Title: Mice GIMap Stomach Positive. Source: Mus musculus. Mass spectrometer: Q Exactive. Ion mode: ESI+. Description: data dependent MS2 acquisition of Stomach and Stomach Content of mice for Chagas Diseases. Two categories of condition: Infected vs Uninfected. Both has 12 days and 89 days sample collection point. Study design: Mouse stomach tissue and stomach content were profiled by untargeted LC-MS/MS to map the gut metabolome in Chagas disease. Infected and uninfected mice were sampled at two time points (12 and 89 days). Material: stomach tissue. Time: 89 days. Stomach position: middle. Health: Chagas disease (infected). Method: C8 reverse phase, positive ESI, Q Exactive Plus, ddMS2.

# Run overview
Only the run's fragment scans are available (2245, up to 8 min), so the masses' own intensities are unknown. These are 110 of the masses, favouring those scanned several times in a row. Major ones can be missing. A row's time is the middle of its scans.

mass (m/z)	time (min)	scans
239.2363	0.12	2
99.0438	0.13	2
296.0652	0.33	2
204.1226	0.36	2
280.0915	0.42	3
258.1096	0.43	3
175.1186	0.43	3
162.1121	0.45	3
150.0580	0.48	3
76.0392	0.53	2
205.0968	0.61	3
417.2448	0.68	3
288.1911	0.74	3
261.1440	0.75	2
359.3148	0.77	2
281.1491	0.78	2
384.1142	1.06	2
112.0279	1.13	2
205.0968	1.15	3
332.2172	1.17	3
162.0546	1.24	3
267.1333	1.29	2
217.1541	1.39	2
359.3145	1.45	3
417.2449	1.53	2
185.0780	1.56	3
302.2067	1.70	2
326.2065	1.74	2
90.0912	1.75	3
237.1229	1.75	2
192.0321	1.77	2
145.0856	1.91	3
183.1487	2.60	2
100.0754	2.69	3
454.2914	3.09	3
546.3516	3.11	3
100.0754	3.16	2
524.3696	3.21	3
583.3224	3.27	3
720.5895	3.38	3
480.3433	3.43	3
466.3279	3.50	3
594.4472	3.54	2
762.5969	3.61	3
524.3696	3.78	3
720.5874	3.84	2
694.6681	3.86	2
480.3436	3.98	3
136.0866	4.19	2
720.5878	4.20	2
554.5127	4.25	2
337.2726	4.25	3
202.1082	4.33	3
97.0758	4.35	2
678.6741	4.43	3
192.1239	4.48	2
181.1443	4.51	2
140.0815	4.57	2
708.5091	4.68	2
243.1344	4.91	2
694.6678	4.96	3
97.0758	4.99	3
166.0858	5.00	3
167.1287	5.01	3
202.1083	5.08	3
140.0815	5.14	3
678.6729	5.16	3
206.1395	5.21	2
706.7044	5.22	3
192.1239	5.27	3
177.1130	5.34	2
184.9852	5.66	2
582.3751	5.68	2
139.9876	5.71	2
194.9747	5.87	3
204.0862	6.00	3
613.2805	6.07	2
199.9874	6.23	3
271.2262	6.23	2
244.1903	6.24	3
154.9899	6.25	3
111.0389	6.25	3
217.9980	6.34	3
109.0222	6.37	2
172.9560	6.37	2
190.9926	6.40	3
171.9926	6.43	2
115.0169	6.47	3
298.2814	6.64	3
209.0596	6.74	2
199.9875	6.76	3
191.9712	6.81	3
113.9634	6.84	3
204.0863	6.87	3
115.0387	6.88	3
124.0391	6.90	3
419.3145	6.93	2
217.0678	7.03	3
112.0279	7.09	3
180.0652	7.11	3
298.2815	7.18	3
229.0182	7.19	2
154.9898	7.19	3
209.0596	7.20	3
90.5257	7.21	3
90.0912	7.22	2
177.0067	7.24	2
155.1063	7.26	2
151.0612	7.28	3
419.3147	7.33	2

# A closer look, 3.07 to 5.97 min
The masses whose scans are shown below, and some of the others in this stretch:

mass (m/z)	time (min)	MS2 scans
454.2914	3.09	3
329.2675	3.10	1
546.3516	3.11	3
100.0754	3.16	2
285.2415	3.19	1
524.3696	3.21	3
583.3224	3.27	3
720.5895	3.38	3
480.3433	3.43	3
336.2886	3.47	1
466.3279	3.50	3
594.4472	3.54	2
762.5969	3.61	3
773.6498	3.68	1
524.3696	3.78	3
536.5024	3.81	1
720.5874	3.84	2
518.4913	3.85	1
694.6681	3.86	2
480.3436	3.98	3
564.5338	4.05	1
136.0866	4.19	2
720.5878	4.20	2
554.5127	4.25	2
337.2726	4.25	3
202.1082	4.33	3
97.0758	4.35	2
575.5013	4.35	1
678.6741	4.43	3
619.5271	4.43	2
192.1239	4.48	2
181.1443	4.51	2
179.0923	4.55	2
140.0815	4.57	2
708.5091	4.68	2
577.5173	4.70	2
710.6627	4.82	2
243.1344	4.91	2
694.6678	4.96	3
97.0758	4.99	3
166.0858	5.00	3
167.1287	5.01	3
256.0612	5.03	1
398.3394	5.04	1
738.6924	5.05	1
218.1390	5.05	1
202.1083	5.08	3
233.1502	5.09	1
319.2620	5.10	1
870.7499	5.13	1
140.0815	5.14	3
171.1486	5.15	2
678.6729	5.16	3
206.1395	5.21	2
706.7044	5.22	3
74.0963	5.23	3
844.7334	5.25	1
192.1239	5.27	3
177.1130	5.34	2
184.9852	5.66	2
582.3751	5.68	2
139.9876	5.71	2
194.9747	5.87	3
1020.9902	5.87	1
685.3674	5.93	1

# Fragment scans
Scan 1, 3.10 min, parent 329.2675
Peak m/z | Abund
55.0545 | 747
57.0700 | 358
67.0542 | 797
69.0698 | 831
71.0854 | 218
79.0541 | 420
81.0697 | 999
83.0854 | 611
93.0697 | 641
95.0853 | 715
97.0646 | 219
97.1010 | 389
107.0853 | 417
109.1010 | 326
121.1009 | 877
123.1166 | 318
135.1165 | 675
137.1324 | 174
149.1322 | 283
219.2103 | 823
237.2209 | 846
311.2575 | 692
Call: [M+H]+ of MG 16:1, C19H36O4. Estimated probability 0.98.
Annotated peaks:
- 311.2575 C19H35O3+ (loss of H2O)
- 237.2209 C16H29O+ (loss of C3H8O3)
- 219.2103 C16H27+
- 149.1322 C11H17+
- 137.1324 C10H17+
- 135.1165 C10H15+
- 123.1166 C9H15+
- 121.1009 C9H13+
- 109.1010 C8H13+
- 107.0853 C8H11+
- 97.1010 C7H13+
- 97.0646 C6H9O+
- 95.0853 C7H11+
- 93.0697 C7H9+
- 83.0854 C6H11+
- 81.0697 C6H9+
- 79.0541 C6H7+
- 71.0854 C5H11+
- 69.0698 C5H9+
- 67.0542 C5H7+
- 57.0700 C4H9+
- 55.0545 C4H7+

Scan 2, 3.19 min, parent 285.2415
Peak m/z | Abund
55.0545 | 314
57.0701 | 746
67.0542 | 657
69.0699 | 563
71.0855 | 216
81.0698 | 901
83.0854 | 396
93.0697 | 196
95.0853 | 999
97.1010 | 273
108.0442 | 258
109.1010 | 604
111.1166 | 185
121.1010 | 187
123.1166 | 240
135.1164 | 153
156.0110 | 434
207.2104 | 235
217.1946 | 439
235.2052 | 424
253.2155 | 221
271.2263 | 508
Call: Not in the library, but it fragments like Nephrosteranic acid (CCCCCCCCCCCC1OC(=O)C(C)C1C(=O)O) offset by -13.9793 = +H2 -O. 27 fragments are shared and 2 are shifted. Formula C17H32O3, [M+H]+. Treat the relationship as a lead only.
Annotated peaks:
- 235.2052 C16H27O+
- 217.1946 C16H25+
- 207.2104 C15H27+ (loss of C2H6O3)
- 135.1164 C10H15+
- 123.1166 C9H15+
- 121.1010 C9H13+
- 109.1010 C8H13+
- 97.1010 C7H13+
- 95.0853 C7H11+
- 93.0697 C7H9+
- 83.0854 C6H11+
- 81.0698 C6H9+
- 71.0855 C5H11+
- 69.0699 C5H9+
- 67.0542 C5H7+
- 57.0701 C4H9+
- 55.0545 C4H7+

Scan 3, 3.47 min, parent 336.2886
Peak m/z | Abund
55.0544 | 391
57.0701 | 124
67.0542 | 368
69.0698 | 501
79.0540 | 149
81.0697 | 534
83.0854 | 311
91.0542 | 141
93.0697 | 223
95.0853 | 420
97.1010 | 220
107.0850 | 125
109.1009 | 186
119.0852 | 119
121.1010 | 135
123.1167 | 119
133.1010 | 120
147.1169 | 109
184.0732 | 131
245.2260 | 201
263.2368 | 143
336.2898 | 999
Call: Composition C21H38NO2+; not identified further. Estimated probability 0.96.
Annotated peaks:
- 336.2898 precursor
- 263.2368 C18H31O+ (loss of C3H7NO)
- 245.2260 C18H29+ (loss of C3H9NO2)
- 147.1169 C11H15+
- 133.1010 C10H13+
- 123.1167 C9H15+
- 121.1010 C9H13+
- 119.0852 C9H11+
- 109.1009 C8H13+
- 107.0850 C8H11+
- 97.1010 C7H13+
- 95.0853 C7H11+
- 93.0697 C7H9+
- 91.0542 C7H7+
- 83.0854 C6H11+
- 81.0697 C6H9+
- 79.0540 C6H7+
- 69.0698 C5H9+
- 67.0542 C5H7+
- 57.0701 C4H9+
- 55.0544 C4H7+

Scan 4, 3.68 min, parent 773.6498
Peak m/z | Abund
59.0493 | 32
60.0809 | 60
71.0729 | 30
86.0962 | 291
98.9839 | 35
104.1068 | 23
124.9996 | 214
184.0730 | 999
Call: Fragments are those of a sphingomyelin. Mass fits SM 39:1;O2, C44H89N2O6P, as [M+H]+.
Annotated peaks:
- 184.0730 C5H15NO4P+
- 124.9996 C2H6O4P+
- 86.0962 C5H12N+
- 60.0809 C3H10N+

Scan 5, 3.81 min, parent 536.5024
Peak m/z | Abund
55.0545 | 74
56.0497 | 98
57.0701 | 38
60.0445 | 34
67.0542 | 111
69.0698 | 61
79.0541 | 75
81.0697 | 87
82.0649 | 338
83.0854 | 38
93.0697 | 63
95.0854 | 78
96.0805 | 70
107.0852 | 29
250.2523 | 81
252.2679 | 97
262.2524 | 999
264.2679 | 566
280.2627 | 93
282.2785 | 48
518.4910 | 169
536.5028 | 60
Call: ceramide; Cer 34:2;O2; C34H65NO3; [M+H]+.
Annotated peaks:
- 536.5028 precursor
- 518.4910 C34H64NO2+ (loss of H2O)
- 282.2785 C18H36NO+
- 280.2627 C18H34NO+
- 264.2679 C18H34N+
- 262.2524 C18H32N+
- 252.2679 C17H34N+
- 250.2523 C17H32N+
- 96.0805 C6H10N+
- 95.0854 C7H11+
- 93.0697 C7H9+
- 82.0649 C5H8N+
- 81.0697 C6H9+
- 79.0541 C6H7+
- 69.0698 C5H9+
- 67.0542 C5H7+
- 56.0497 C3H6N+
- 55.0545 C4H7+

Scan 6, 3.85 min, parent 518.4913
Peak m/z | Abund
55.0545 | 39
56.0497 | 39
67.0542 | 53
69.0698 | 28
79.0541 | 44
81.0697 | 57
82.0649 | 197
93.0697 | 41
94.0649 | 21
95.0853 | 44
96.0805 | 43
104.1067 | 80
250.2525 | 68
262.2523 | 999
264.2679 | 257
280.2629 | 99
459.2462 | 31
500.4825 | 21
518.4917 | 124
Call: Comes out with scan 5, and the two masses fit one molecule, C34H65NO3, as [M+H]+ there and [M+H-H2O]+ here. The ion is then C34H64NO2+.
Annotated peaks:
- 518.4917 precursor
- 280.2629 C18H34NO+
- 264.2679 C18H34N+
- 262.2523 C18H32N+
- 250.2525 C17H32N+
- 104.1067 C5H14NO+
- 96.0805 C6H10N+
- 95.0853 C7H11+
- 93.0697 C7H9+
- 82.0649 C5H8N+
- 81.0697 C6H9+
- 79.0541 C6H7+
- 67.0542 C5H7+

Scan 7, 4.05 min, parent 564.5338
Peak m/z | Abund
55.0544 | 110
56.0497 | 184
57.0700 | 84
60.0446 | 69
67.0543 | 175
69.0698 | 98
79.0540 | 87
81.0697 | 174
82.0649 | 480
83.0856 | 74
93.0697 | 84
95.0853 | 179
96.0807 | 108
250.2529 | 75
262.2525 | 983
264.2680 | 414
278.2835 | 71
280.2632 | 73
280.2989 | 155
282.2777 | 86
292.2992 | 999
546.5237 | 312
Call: [M+H]+ of Cer 36:2;O2, C36H69NO3 (rule-based lipid annotation). Only the total of carbons and double bonds is known.
Annotated peaks:
- 546.5237 C36H68NO2+ (loss of H2O)
- 292.2992 C20H38N+
- 282.2777 C18H36NO+
- 280.2989 C19H38N+
- 280.2632 C18H34NO+
- 278.2835 C19H36N+
- 264.2680 C18H34N+
- 262.2525 C18H32N+
- 250.2529 C17H32N+
- 96.0807 C6H10N+
- 95.0853 C7H11+
- 93.0697 C7H9+
- 83.0856 C6H11+
- 82.0649 C5H8N+
- 81.0697 C6H9+
- 79.0540 C6H7+
- 69.0698 C5H9+
- 67.0543 C5H7+
- 60.0446 C2H6NO+
- 57.0700 C4H9+
- 56.0497 C3H6N+
- 55.0544 C4H7+

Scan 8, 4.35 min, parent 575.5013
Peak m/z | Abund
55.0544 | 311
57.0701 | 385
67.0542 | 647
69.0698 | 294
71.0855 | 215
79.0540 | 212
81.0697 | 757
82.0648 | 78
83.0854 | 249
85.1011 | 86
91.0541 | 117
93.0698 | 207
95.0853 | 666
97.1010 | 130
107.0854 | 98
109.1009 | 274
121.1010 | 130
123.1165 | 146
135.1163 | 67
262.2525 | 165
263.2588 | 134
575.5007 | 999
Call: C37H67O4+; most likely C37H68O5 as [M+H-H2O]+. No structure assigned. Estimated probability 0.93. Class: Glycerolipids.
Annotated peaks:
- 575.5007 precursor
- 135.1163 C10H15+
- 123.1165 C9H15+
- 121.1010 C9H13+
- 109.1009 C8H13+
- 107.0854 C8H11+
- 97.1010 C7H13+
- 95.0853 C7H11+
- 93.0698 C7H9+
- 91.0541 C7H7+
- 85.1011 C6H13+
- 83.0854 C6H11+
- 81.0697 C6H9+
- 79.0540 C6H7+
- 71.0855 C5H11+
- 69.0698 C5H9+
- 67.0542 C5H7+
- 57.0701 C4H9+
- 55.0544 C4H7+

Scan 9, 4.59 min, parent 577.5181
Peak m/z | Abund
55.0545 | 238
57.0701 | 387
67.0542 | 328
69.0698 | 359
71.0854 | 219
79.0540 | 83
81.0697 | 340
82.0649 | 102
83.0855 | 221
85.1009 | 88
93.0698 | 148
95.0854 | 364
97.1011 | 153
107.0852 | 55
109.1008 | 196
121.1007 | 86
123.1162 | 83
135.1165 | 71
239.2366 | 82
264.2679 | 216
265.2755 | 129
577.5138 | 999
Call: DG 34:1, C37H70O5, [M+H-H2O]+ (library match). Class: diacylglycerol.
Annotated peaks:
- 577.5138 precursor
- 239.2366 C16H31O+
- 135.1165 C10H15+
- 123.1162 C9H15+
- 121.1007 C9H13+
- 109.1008 C8H13+
- 107.0852 C8H11+
- 97.1011 C7H13+
- 95.0854 C7H11+
- 93.0698 C7H9+
- 85.1009 C6H13+
- 83.0855 C6H11+
- 81.0697 C6H9+
- 79.0540 C6H7+
- 71.0854 C5H11+
- 69.0698 C5H9+
- 67.0542 C5H7+
- 57.0701 C4H9+
- 55.0545 C4H7+

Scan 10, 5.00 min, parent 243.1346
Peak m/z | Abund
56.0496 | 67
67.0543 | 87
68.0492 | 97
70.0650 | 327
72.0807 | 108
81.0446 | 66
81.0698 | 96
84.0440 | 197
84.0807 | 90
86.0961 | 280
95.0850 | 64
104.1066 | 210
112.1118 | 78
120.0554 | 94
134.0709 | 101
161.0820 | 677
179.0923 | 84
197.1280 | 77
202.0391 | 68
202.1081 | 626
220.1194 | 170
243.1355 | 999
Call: Composition C12H15N6+; not identified further. Another ion of the same compound would help confirm this. Estimated probability 0.97.
Annotated peaks:
- 243.1355 precursor
- 202.1081 C10H12N5+ (loss of C2H3N)
- 161.0820 C8H9N4+ (loss of C4H6N2)
- 134.0709 C7H8N3+
- 120.0554 C6H6N3+
- 95.0850 C7H11+
- 84.0807 C5H10N+
- 81.0698 C6H9+
- 81.0446 C4H5N2+
- 72.0807 C4H10N+
- 70.0650 C4H8N+
- 68.0492 C4H6N+
- 67.0543 C5H7+
- 56.0496 C3H6N+

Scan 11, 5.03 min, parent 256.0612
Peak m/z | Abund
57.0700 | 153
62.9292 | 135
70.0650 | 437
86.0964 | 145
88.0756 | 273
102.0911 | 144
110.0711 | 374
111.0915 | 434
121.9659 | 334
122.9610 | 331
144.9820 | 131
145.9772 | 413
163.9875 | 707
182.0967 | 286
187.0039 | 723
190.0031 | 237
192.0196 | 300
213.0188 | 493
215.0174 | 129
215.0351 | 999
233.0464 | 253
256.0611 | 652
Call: Probably not a sample metabolite as such: iron adduct ion, FeC8H16N4O2+. Estimated probability 0.88.

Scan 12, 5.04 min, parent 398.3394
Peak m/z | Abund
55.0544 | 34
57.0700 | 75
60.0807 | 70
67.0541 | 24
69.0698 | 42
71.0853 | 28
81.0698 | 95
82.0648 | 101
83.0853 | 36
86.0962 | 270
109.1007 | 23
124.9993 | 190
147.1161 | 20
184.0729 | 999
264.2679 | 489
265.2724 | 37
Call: Low-mass fragments fit 86.0962 C5H12N+, 82.0648 C5H8N+, 81.0698 C6H9+, 60.0807 C3H10N+, 57.0700 C4H9+.

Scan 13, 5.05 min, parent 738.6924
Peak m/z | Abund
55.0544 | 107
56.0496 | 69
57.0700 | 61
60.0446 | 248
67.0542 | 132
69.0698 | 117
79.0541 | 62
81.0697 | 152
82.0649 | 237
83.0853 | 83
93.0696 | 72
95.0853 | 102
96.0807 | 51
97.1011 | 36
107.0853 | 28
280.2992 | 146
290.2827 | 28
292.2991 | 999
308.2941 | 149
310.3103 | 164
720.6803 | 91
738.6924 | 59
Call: Tentatively the lipid Cer 46:1;O4 (C46H91NO5, [M+H]+). Estimated probability 0.62.
Annotated peaks:
- 738.6924 precursor
- 310.3103 C20H40NO+
- 308.2941 C20H38NO+
- 292.2991 C20H38N+
- 280.2992 C19H38N+
- 96.0807 C6H10N+
- 95.0853 C7H11+
- 93.0696 C7H9+
- 83.0853 C6H11+
- 82.0649 C5H8N+
- 81.0697 C6H9+
- 79.0541 C6H7+
- 69.0698 C5H9+
- 67.0542 C5H7+
- 60.0446 C2H6NO+
- 57.0700 C4H9+
- 56.0496 C3H6N+
- 55.0544 C4H7+

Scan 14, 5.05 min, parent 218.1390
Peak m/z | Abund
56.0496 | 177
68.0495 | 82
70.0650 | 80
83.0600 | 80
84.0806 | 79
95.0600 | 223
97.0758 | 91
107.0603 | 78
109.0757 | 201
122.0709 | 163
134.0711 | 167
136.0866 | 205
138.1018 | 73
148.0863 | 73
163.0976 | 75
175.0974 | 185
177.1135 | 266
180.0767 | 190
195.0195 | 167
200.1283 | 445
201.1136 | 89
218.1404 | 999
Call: Best ion formula, uncertain: C11H16N5+. This scan alone may not settle the call. Estimated probability 0.83.
Annotated peaks:
- 218.1404 precursor
- 201.1136 C11H13N4+ (loss of NH3)
- 175.0974 C9H11N4+ (loss of C2H5N)
- 163.0976 C8H11N4+ (loss of C3H5N)
- 148.0863 C8H10N3+ (loss of C3H6N2)
- 138.1018 C7H12N3+ (loss of C4H4N2)
- 136.0866 C7H10N3+ (loss of C4H6N2)
- 134.0711 C7H8N3+ (loss of C4H8N2)
- 122.0709 C6H8N3+ (loss of C5H8N2)
- 109.0757 C6H9N2+
- 107.0603 C6H7N2+
- 97.0758 C5H9N2+
- 95.0600 C5H7N2+
- 84.0806 C5H10N+
- 83.0600 C4H7N2+
- 70.0650 C4H8N+
- 68.0495 C4H6N+
- 56.0496 C3H6N+

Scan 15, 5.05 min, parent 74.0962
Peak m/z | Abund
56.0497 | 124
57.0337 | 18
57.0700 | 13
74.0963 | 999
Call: Best ion formula, uncertain: C4H12N+.

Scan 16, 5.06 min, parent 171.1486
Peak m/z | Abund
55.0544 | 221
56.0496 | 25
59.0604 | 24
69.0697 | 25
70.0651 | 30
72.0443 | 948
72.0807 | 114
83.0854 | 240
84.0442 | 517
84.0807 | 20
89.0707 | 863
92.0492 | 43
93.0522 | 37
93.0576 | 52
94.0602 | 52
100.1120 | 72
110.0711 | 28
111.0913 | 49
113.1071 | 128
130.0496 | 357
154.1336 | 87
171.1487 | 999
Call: C9H19N2O+; most likely C9H18N2O as [M+H]+. No structure assigned. Estimated probability 0.80.
Annotated peaks:
- 171.1487 precursor
- 113.1071 C6H13N2+ (loss of C3H6O)
- 111.0913 C6H11N2+ (loss of C3H8O)
- 100.1120 C6H14N+ (loss of C3H5NO)
- 92.0492 C6H6N+
- 89.0707 C3H9N2O+ (loss of C6H10)
- 84.0442 C4H6NO+ (loss of C5H13N)
- 83.0854 C6H11+ (loss of C3H8N2O)
- 72.0807 C4H10N+ (loss of C5H9NO)
- 72.0443 C3H6NO+ (loss of C6H13N)
- 55.0544 C4H7+

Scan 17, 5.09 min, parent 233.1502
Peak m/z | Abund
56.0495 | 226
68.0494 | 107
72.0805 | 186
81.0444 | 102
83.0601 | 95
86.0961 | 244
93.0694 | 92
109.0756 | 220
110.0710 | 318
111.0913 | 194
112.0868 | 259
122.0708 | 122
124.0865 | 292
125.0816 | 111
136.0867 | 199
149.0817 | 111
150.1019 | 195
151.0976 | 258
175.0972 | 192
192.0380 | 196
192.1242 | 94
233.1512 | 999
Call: C11H17N6+; most likely C11H16N6 as [M+H]+. No structure assigned. This scan alone may not settle the call. Estimated probability 0.79.
Annotated peaks:
- 233.1512 precursor
- 192.1242 C9H14N5+ (loss of C2H3N)
- 175.0972 C9H11N4+ (loss of C2H6N2)
- 151.0976 C7H11N4+ (loss of C4H6N2)
- 150.1019 C8H12N3+ (loss of C3H5N3)
- 149.0817 C7H9N4+ (loss of C4H8N2)
- 136.0867 C7H10N3+ (loss of C4H7N3)
- 125.0816 C5H9N4+
- 124.0865 C6H10N3+
- 122.0708 C6H8N3+
- 112.0868 C5H10N3+
- 111.0913 C6H11N2+
- 110.0710 C5H8N3+
- 109.0756 C6H9N2+
- 93.0694 C7H9+
- 86.0961 C5H12N+
- 83.0601 C4H7N2+
- 81.0444 C4H5N2+
- 72.0805 C4H10N+
- 68.0494 C4H6N+
- 56.0495 C3H6N+

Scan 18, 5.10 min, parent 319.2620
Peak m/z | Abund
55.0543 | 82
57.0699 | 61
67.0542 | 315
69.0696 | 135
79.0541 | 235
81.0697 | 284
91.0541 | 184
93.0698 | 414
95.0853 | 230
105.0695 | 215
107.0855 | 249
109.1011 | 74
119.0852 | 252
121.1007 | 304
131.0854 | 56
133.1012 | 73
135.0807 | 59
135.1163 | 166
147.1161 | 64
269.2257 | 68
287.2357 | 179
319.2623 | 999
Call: Tentatively the lipid FA 20:3;O methyl ester (C21H36O3, [M+H-H2O]+). Estimated probability 0.72.
Annotated peaks:
- 319.2623 precursor
- 287.2357 C20H31O+ (loss of CH4O)
- 269.2257 C20H29+
- 147.1161 C11H15+
- 135.1163 C10H15+
- 135.0807 C9H11O+
- 133.1012 C10H13+
- 131.0854 C10H11+
- 121.1007 C9H13+
- 119.0852 C9H11+
- 109.1011 C8H13+
- 107.0855 C8H11+
- 105.0695 C8H9+
- 95.0853 C7H11+
- 93.0698 C7H9+
- 91.0541 C7H7+
- 81.0697 C6H9+
- 79.0541 C6H7+
- 69.0696 C5H9+
- 67.0542 C5H7+
- 57.0699 C4H9+
- 55.0543 C4H7+

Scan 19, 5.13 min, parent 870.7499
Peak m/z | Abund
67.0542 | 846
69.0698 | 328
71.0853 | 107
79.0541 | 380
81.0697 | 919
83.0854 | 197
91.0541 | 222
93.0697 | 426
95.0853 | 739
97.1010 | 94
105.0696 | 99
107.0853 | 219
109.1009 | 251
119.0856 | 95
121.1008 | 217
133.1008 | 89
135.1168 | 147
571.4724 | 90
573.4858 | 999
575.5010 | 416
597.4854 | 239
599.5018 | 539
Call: Lipid: TG 52:5 (C55H96O6, [M+NH4]+).
Annotated peaks:
- 599.5018 C39H67O4+
- 597.4854 C39H65O4+
- 575.5010 C37H67O4+
- 573.4858 C37H65O4+
- 571.4724 C37H63O4+
- 135.1168 C10H15+
- 133.1008 C10H13+
- 121.1008 C9H13+
- 119.0856 C9H11+
- 109.1009 C8H13+
- 107.0853 C8H11+
- 105.0696 C8H9+
- 97.1010 C7H13+
- 95.0853 C7H11+
- 93.0697 C7H9+
- 91.0541 C7H7+
- 83.0854 C6H11+
- 81.0697 C6H9+
- 79.0541 C6H7+
- 71.0853 C5H11+
- 69.0698 C5H9+
- 67.0542 C5H7+

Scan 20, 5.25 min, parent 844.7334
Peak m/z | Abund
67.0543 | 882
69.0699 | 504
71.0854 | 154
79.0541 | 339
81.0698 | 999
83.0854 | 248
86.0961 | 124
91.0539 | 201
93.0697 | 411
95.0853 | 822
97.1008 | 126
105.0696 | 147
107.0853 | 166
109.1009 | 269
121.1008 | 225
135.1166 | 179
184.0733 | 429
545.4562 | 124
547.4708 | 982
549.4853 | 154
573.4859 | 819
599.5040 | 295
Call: Formula only (level 4): ion C53H98NO6+; adduct uncertain.
Annotated peaks:
- 599.5040 C39H67O4+
- 573.4859 C37H65O4+
- 549.4853 C35H65O4+
- 547.4708 C35H63O4+
- 545.4562 C35H61O4+
- 135.1166 C10H15+
- 121.1008 C9H13+
- 109.1009 C8H13+
- 107.0853 C8H11+
- 105.0696 C8H9+
- 97.1008 C7H13+
- 95.0853 C7H11+
- 93.0697 C7H9+
- 91.0539 C7H7+
- 86.0961 C5H12N+
- 83.0854 C6H11+
- 81.0698 C6H9+
- 79.0541 C6H7+
- 71.0854 C5H11+
- 69.0699 C5H9+
- 67.0543 C5H7+

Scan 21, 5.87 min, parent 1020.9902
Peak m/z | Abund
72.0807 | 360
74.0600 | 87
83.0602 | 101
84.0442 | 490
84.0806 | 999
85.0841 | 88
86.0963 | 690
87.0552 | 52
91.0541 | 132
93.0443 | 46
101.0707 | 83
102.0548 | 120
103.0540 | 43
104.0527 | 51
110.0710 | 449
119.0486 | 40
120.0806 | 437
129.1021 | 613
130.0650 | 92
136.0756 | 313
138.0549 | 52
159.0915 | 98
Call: Low-mass fragments fit 159.0915 C10H11N2+, 138.0549 C7H8NO2+, 136.0756 C8H10NO+, 130.0650 C9H8N+, 129.1021 C6H13N2O+, 120.0806 C8H10N+, 110.0710 C5H8N3+, 102.0548 C4H8NO2+, 101.0707 C4H9N2O+, 91.0541 C7H7+, 87.0552 C3H7N2O+, 86.0963 C5H12N+, 84.0806 C5H10N+, 84.0442 C4H6NO+, 83.0602 C4H7N2+, 74.0600 C3H8NO+, 72.0807 C4H10N+. Possible markers: 136.0756 (tyrosine immonium), 120.0806 (phenylalanine immonium), 110.0710 (histidine immonium).

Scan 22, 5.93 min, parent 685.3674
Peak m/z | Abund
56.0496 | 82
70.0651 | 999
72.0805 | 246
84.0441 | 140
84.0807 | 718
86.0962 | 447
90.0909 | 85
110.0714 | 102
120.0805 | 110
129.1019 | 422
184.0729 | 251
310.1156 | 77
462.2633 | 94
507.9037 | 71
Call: Low-mass fragments fit 129.1019 C6H13N2O+, 120.0805 C8H10N+, 110.0714 C5H8N3+, 90.0909 C4H12NO+, 86.0962 C5H12N+, 84.0807 C5H10N+, 84.0441 C4H6NO+, 72.0805 C4H10N+, 70.0651 C4H8N+, 56.0496 C3H6N+. Possible markers: 84.0807 (lysine or pipecolate immonium), 70.0651 (proline immonium). Ranked ion formulas (unconfirmed): C37H53N2O10+ 0.16.

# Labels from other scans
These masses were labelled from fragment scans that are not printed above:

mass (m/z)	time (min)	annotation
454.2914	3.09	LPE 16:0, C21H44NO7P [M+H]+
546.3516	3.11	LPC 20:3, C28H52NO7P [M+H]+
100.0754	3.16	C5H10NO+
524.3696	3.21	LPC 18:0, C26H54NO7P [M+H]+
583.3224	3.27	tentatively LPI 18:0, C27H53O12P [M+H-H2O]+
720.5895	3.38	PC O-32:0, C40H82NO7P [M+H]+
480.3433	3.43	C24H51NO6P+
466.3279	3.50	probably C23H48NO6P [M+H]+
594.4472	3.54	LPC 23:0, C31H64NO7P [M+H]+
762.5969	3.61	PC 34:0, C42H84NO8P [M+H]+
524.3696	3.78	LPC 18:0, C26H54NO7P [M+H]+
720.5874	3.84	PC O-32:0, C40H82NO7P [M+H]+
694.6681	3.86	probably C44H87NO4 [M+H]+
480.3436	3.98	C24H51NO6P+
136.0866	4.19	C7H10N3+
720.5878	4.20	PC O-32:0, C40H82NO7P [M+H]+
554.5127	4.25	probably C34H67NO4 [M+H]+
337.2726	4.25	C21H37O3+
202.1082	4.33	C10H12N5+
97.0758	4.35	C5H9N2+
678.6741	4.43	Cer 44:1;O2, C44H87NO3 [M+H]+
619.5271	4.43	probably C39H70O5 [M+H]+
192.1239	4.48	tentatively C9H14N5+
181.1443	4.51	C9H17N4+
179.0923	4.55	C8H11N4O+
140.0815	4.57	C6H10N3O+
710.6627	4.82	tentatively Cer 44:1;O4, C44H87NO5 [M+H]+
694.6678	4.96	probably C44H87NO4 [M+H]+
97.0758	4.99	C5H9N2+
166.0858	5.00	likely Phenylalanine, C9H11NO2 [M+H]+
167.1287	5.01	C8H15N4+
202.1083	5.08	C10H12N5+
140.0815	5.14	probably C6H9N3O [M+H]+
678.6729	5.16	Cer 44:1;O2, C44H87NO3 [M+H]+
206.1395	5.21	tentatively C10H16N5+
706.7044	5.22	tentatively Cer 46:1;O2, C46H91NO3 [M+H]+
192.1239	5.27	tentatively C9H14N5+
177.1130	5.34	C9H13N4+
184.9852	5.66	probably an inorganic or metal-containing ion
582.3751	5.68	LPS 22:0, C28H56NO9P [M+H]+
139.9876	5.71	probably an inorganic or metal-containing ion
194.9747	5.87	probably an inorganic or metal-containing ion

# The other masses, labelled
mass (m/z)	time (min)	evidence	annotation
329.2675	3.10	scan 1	MG 16:1, C19H36O4 [M+H]+
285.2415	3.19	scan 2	probably C17H32O3 [M+H]+
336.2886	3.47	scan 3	C21H38NO2+
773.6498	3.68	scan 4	SM 39:1;O2, C44H89N2O6P [M+H]+
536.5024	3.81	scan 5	Cer 34:2;O2, C34H65NO3 [M+H]+
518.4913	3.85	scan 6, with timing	probably [M+H-H2O]+ of the molecule that gives 536.5024 (Cer 34:2;O2)
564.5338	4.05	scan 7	Cer 36:2;O2, C36H69NO3 [M+H]+
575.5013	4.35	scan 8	probably C37H68O5 [M+H-H2O]+
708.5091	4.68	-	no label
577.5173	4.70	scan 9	putatively DG 34:1, C37H70O5 [M+H-H2O]+
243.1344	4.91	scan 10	probably C12H15N6+
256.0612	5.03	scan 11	probably an iron adduct ion
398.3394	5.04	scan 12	no label
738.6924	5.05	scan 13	tentatively Cer 46:1;O4, C46H91NO5 [M+H]+
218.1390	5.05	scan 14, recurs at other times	tentatively C11H16N5+ (perhaps background, or a peak's tail)
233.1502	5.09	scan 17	probably C11H16N6 [M+H]+
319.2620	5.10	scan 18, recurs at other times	tentatively FA 20:3;O methyl ester, C21H36O3 [M+H-H2O]+ (perhaps background, or a peak's tail)
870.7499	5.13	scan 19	TG 52:5, C55H96O6 [M+NH4]+
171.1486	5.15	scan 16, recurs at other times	probably C9H18N2O [M+H]+ (perhaps background, or a peak's tail)
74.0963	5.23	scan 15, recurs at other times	tentatively C4H12N+ (perhaps background, or a peak's tail)
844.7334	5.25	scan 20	C53H98NO6+
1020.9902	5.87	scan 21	no label
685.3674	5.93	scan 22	no label

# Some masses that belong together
- At 3.81 min, 2 masses probably come from one molecule, Cer 34:2;O2 (C34H65NO3): 536.5024 [M+H]+ and 518.4913 [M+H-H2O]+.